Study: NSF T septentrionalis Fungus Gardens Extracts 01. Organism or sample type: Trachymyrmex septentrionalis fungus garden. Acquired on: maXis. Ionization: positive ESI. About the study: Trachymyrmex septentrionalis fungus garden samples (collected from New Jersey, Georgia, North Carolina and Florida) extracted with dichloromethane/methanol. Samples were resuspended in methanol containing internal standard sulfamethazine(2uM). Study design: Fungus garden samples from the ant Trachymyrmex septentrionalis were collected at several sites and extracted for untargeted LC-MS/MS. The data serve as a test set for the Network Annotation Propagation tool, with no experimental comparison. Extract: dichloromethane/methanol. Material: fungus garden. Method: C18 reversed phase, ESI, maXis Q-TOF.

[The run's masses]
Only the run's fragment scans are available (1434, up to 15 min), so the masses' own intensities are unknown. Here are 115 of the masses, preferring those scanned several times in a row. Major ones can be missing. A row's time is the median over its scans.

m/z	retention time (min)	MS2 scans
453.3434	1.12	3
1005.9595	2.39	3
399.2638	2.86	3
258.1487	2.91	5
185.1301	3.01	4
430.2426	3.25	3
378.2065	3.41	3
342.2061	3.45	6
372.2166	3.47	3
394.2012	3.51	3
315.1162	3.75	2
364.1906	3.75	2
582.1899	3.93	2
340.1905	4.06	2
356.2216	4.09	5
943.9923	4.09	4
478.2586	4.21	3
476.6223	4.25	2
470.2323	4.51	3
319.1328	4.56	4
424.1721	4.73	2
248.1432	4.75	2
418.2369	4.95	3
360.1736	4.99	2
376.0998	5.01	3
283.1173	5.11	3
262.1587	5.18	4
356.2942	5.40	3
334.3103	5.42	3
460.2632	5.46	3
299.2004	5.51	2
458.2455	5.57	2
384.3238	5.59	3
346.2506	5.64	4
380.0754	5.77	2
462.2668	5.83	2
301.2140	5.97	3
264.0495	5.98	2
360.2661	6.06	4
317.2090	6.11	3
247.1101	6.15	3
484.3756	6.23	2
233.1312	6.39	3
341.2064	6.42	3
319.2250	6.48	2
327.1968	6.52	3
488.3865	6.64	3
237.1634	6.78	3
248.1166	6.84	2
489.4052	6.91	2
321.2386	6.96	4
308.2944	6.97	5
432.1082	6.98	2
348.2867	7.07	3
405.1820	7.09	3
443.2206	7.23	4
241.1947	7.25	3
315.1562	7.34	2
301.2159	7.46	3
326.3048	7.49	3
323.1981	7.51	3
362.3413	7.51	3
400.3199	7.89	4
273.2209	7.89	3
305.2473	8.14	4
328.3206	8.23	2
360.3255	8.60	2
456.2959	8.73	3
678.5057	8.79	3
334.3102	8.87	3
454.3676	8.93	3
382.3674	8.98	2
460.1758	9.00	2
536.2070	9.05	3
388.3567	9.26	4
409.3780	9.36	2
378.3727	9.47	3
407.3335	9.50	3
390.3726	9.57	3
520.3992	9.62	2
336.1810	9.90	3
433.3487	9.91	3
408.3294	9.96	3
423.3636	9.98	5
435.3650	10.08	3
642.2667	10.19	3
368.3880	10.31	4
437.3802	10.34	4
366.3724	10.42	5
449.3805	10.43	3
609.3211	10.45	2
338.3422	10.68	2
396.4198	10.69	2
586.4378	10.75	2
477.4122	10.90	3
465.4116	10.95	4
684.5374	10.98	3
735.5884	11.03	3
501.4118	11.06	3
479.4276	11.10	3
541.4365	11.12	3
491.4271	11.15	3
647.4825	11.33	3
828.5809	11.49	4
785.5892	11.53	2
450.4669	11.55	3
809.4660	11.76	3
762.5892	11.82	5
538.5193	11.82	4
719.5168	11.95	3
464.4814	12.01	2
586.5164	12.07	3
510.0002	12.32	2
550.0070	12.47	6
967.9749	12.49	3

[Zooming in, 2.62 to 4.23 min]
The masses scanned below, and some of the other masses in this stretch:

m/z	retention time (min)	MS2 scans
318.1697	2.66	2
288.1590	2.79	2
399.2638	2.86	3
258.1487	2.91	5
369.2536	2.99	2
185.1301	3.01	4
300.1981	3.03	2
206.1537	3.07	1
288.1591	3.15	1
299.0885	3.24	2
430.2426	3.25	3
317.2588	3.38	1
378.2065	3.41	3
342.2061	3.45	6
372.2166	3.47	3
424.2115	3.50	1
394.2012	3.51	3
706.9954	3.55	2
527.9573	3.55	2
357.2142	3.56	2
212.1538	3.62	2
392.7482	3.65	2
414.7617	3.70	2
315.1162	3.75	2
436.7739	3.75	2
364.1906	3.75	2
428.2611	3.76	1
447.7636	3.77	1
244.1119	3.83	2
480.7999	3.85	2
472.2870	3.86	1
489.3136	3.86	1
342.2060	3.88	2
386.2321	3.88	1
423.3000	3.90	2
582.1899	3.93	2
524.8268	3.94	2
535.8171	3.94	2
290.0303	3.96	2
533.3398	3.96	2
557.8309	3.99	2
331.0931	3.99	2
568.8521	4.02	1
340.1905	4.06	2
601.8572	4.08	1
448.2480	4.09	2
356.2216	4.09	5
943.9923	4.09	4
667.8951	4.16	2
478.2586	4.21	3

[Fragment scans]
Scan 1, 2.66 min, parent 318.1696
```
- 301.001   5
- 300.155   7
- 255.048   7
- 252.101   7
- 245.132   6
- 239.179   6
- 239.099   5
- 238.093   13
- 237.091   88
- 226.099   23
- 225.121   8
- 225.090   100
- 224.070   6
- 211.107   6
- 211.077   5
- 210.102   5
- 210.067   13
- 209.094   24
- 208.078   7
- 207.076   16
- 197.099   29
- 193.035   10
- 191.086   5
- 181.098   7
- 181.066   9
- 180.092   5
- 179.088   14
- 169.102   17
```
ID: The ion is C18H24NO4+.
Peaks:
225.090: C15H13O2+
226.099: C15H14O2+•
237.091: C16H13O2+
252.101: C16H14NO2+

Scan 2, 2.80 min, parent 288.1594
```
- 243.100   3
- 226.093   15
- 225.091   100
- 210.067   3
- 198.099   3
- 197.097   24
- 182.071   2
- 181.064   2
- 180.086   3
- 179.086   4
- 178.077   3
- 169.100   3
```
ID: Likely formula C17H18O3 ([M+NH4]+, ion C17H22NO3+).
Peaks:
179.086: C14H11+
197.097: C14H13O+ (C3H9NO2 lost)
225.091: C15H13O2+

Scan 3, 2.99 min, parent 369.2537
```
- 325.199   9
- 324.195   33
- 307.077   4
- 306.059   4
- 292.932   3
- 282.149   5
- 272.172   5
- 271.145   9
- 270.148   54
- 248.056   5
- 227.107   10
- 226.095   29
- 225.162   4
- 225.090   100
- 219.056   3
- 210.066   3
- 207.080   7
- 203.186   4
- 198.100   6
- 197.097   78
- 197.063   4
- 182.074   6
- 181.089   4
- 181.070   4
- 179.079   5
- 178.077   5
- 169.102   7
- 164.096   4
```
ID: Losses from the precursor: C2H7N to 324.195. Formula: undetermined. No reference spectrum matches.

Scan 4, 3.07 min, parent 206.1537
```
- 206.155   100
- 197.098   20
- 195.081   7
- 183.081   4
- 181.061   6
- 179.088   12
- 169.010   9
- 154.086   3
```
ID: Ion formula probably C13H20NO+.

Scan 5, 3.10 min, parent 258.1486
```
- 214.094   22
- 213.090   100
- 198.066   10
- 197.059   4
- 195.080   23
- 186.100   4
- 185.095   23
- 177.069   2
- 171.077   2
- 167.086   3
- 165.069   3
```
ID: The ion is C16H20NO2+.
Peaks:
185.095: C13H13O+ (C3H7NO lost)
195.080: C14H11O+
213.090: C14H13O2+ (C2H7N lost)

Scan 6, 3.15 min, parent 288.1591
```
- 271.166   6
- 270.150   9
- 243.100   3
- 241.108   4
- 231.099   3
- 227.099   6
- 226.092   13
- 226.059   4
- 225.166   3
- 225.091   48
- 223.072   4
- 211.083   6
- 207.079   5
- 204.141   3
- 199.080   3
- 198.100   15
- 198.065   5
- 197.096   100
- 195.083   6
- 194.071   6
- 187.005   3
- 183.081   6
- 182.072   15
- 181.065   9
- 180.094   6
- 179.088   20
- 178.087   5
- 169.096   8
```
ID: Ion formula probably C17H22NO3+. A better scan would help confirm this.
Peaks:
178.087: C10H12NO2+
182.072: C13H10O+•
197.096: C14H13O+ (C3H9NO2 lost)
225.091: C15H13O2+
270.150: C17H20NO2+ (H2O lost)

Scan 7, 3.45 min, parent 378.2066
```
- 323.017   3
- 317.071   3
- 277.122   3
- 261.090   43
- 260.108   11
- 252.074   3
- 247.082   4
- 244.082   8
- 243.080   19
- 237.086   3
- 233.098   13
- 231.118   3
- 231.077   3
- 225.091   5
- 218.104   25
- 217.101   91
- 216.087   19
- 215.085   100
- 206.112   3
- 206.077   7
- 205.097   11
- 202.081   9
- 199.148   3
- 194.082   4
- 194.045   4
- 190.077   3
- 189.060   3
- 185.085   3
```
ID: Ion formula probably C24H28NO3+.
Peaks:
215.085: C17H11+
217.101: C17H13+
225.091: C15H13O2+
261.090: C18H13O2+

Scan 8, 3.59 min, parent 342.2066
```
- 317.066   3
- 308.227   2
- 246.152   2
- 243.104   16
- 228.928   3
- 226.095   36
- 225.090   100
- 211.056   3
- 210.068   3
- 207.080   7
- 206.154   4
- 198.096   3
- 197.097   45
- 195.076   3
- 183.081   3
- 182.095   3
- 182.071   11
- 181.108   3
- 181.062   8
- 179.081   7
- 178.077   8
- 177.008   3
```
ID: Ion formula probably C21H28NO3+. A better scan would help confirm this.

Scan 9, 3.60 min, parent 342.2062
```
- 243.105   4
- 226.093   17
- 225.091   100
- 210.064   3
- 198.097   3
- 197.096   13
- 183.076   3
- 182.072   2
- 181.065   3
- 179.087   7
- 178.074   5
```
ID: Ion formula probably C21H28NO3+.
Peaks:
197.096: C14H13O+
225.091: C15H13O2+

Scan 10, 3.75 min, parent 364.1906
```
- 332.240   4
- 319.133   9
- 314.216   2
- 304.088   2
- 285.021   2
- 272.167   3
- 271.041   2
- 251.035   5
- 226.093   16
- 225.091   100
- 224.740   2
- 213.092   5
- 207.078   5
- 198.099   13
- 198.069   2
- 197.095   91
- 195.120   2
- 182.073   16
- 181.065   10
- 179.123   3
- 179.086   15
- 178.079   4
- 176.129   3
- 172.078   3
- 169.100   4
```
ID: Ion formula probably C23H26NO3+. A better scan would help confirm this.
Peaks:
179.086: C14H11+
181.065: C13H9O+
182.073: C13H10O+•
197.095: C14H13O+
225.091: C15H13O2+
319.133: C21H19O3+ (C2H7N lost)

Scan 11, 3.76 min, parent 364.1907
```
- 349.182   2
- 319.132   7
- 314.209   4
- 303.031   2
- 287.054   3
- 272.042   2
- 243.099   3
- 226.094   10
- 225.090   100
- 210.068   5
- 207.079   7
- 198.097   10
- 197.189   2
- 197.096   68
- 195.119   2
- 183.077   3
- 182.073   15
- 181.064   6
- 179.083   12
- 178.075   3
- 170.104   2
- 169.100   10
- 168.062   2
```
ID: Ion formula probably C23H26NO3+. A better scan would help confirm this.
Peaks:
181.064: C13H9O+
182.073: C13H10O+•
197.096: C14H13O+
225.090: C15H13O2+
319.132: C21H19O3+ (C2H7N lost)

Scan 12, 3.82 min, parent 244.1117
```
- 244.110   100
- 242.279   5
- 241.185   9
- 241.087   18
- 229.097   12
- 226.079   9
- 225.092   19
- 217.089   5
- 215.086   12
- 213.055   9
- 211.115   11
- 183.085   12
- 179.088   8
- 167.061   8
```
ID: Ion formula probably C18H14N+. A better scan would help confirm this.

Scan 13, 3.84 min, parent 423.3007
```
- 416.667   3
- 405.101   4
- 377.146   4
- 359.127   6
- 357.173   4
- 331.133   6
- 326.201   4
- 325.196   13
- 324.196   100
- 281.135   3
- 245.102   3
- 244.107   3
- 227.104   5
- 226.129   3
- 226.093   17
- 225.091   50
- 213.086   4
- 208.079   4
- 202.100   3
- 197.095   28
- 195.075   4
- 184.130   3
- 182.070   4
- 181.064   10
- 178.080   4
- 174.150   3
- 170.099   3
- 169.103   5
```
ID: Ion formula probably C27H39N2O2+.
Peaks:
181.064: C13H9O+
197.095: C14H13O+
225.091: C15H13O2+
324.196: C21H26NO2+ (C6H13N lost)

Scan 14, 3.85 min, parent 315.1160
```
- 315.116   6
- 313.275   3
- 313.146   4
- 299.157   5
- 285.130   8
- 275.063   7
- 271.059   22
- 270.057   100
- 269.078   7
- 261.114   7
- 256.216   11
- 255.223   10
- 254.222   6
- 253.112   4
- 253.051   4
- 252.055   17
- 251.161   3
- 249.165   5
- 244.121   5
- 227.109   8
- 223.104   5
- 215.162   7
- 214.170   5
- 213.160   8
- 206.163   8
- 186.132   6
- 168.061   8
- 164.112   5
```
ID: Ion formula probably C17H19N2O2S+.
Peaks:
270.057: C15H12NO2S+ (C2H7N lost)
315.116: precursor

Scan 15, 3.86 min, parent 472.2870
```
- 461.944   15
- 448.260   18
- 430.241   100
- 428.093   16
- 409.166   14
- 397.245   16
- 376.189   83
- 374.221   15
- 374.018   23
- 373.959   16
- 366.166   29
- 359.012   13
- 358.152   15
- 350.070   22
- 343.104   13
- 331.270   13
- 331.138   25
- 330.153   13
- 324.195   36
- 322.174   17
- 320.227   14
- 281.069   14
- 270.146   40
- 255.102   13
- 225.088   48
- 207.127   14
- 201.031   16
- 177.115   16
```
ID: Losses from the precursor: C3H6 to 430.241, C2H8NO4P to 331.270. Formula: undetermined. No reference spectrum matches.

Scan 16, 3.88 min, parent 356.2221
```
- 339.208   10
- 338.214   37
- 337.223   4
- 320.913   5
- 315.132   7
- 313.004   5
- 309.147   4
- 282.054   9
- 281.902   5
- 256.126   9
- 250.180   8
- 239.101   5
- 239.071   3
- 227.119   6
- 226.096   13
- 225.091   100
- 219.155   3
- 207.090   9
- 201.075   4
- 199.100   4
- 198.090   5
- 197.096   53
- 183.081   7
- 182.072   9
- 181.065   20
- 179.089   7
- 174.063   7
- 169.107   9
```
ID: Ion formula probably C22H30NO3+.
Peaks:
181.065: C13H9O+
183.081: C13H11O+
197.096: C14H13O+
225.091: C15H13O2+
250.180: C15H24NO2+

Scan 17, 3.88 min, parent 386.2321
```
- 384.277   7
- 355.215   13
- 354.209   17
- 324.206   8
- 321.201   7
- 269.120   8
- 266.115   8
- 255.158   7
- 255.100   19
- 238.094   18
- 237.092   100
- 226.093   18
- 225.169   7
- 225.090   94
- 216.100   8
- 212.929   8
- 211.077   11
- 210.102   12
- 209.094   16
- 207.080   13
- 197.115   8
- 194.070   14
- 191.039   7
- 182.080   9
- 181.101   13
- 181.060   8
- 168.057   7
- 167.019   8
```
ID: Ion formula probably C23H32NO4+.

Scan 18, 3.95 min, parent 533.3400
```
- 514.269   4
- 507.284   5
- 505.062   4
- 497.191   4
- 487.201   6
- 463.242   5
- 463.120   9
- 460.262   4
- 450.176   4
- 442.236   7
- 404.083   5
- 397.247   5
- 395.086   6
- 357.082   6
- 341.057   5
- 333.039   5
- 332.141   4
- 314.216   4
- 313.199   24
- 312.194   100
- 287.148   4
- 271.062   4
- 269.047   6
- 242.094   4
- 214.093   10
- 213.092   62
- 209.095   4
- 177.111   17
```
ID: Tentative formulas, best first: C30H49N2O4S+, score 0.09. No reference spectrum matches.

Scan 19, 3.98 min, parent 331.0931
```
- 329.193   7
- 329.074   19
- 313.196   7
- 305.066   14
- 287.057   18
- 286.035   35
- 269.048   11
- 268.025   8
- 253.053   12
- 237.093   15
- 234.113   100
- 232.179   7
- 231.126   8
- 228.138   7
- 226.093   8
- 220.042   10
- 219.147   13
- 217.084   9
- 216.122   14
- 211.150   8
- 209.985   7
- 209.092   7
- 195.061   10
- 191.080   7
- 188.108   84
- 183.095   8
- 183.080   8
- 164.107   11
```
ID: Losses from the precursor: C2H7N to 286.035. Formula: undetermined. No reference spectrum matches.

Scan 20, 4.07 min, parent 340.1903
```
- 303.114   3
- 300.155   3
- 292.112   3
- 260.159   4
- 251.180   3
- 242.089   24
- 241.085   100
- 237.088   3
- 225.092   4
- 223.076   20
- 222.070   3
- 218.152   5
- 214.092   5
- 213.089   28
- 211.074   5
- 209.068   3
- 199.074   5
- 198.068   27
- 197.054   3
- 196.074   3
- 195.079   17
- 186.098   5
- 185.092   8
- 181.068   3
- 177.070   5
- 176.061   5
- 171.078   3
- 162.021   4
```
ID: Tentative formulas, best first: C21H26NO3+, score 0.86. Under C21H26NO3+: fragments: 241.085 C15H13O3+, 223.076 C15H11O2+, 195.079 C14H11O+, 177.070 C14H9+. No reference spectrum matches.

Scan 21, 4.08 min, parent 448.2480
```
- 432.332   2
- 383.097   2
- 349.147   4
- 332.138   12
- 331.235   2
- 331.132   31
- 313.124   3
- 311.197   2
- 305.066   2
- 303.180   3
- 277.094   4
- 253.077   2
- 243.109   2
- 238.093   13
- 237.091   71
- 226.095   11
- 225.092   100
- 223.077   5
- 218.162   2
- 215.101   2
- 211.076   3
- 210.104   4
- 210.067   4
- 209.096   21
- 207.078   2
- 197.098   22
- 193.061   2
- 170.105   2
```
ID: Ion formula probably C28H34NO4+.
Peaks:
209.096: C15H13O+
225.092: C15H13O2+
237.091: C16H13O2+
331.132: C22H19O3+

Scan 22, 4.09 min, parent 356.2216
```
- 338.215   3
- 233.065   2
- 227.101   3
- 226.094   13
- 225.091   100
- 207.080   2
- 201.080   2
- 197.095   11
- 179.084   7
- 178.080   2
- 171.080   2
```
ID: Ion formula probably C22H30NO3+. A better scan would help confirm this.
Peaks:
197.095: C14H13O+
225.091: C15H13O2+

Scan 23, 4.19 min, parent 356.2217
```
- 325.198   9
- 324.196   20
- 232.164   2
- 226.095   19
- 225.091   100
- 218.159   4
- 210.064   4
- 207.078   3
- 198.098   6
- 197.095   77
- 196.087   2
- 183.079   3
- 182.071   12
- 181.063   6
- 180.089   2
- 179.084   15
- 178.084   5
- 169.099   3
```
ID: Ion formula probably C22H30NO3+. A better scan would help confirm this.
Peaks:
182.071: C13H10O+•
197.095: C14H13O+
225.091: C15H13O2+
324.196: C21H26NO2+ (CH4O lost)

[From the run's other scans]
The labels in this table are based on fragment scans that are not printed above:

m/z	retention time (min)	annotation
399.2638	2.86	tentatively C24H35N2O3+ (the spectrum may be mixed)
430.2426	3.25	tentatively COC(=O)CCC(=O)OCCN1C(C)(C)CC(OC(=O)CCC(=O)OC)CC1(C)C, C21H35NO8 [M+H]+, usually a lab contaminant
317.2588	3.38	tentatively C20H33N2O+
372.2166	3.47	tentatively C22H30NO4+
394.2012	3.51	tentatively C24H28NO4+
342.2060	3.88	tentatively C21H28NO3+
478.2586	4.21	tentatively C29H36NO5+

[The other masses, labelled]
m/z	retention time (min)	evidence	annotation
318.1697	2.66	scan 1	C18H24NO4+
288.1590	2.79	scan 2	probably C17H18O3 [M+NH4]+
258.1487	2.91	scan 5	C16H20NO2+
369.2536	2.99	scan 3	unknown
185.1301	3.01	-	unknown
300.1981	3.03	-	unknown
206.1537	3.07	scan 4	tentatively C13H20NO+
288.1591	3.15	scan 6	tentatively C17H22NO3+
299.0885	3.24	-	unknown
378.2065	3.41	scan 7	tentatively C24H28NO3+
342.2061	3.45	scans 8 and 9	tentatively C21H28NO3+
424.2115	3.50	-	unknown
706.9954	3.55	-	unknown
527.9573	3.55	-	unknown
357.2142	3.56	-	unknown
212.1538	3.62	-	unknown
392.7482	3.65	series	probably a PEG-type polymer or detergent, in a series 44.026 Da apart in neutral mass
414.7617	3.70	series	probably a PEG-type polymer or detergent, in a series 44.026 Da apart in neutral mass
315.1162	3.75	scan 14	tentatively C17H19N2O2S+
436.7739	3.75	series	probably a PEG-type polymer or detergent, in a series 44.026 Da apart in neutral mass
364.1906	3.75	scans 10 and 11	tentatively C23H26NO3+
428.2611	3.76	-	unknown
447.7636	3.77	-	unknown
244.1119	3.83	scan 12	tentatively C18H14N+
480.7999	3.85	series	probably a PEG-type polymer or detergent, in a series 44.026 Da apart in neutral mass
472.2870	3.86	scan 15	unknown
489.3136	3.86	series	probably a PEG-type polymer or detergent, in a series 44.026 Da apart in neutral mass
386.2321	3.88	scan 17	tentatively C23H32NO4+
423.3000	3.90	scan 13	tentatively C27H39N2O2+
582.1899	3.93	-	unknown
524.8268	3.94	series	probably a PEG-type polymer or detergent, in a series 44.026 Da apart in neutral mass
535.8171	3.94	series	probably a PEG-type polymer or detergent, in a series 44.026 Da apart in neutral mass
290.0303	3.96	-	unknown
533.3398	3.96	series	probably a PEG-type polymer or detergent, in a series 44.026 Da apart in neutral mass
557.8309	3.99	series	probably a PEG-type polymer or detergent, in a series 44.026 Da apart in neutral mass
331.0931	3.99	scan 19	unknown
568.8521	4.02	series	probably a PEG-type polymer or detergent, in a series 44.026 Da apart in neutral mass
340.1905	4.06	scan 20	unknown
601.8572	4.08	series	probably a PEG-type polymer or detergent, in a series 44.026 Da apart in neutral mass
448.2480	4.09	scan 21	tentatively C28H34NO4+
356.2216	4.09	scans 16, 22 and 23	tentatively C22H30NO3+
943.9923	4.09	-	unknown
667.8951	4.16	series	probably a PEG-type polymer or detergent, in a series 44.026 Da apart in neutral mass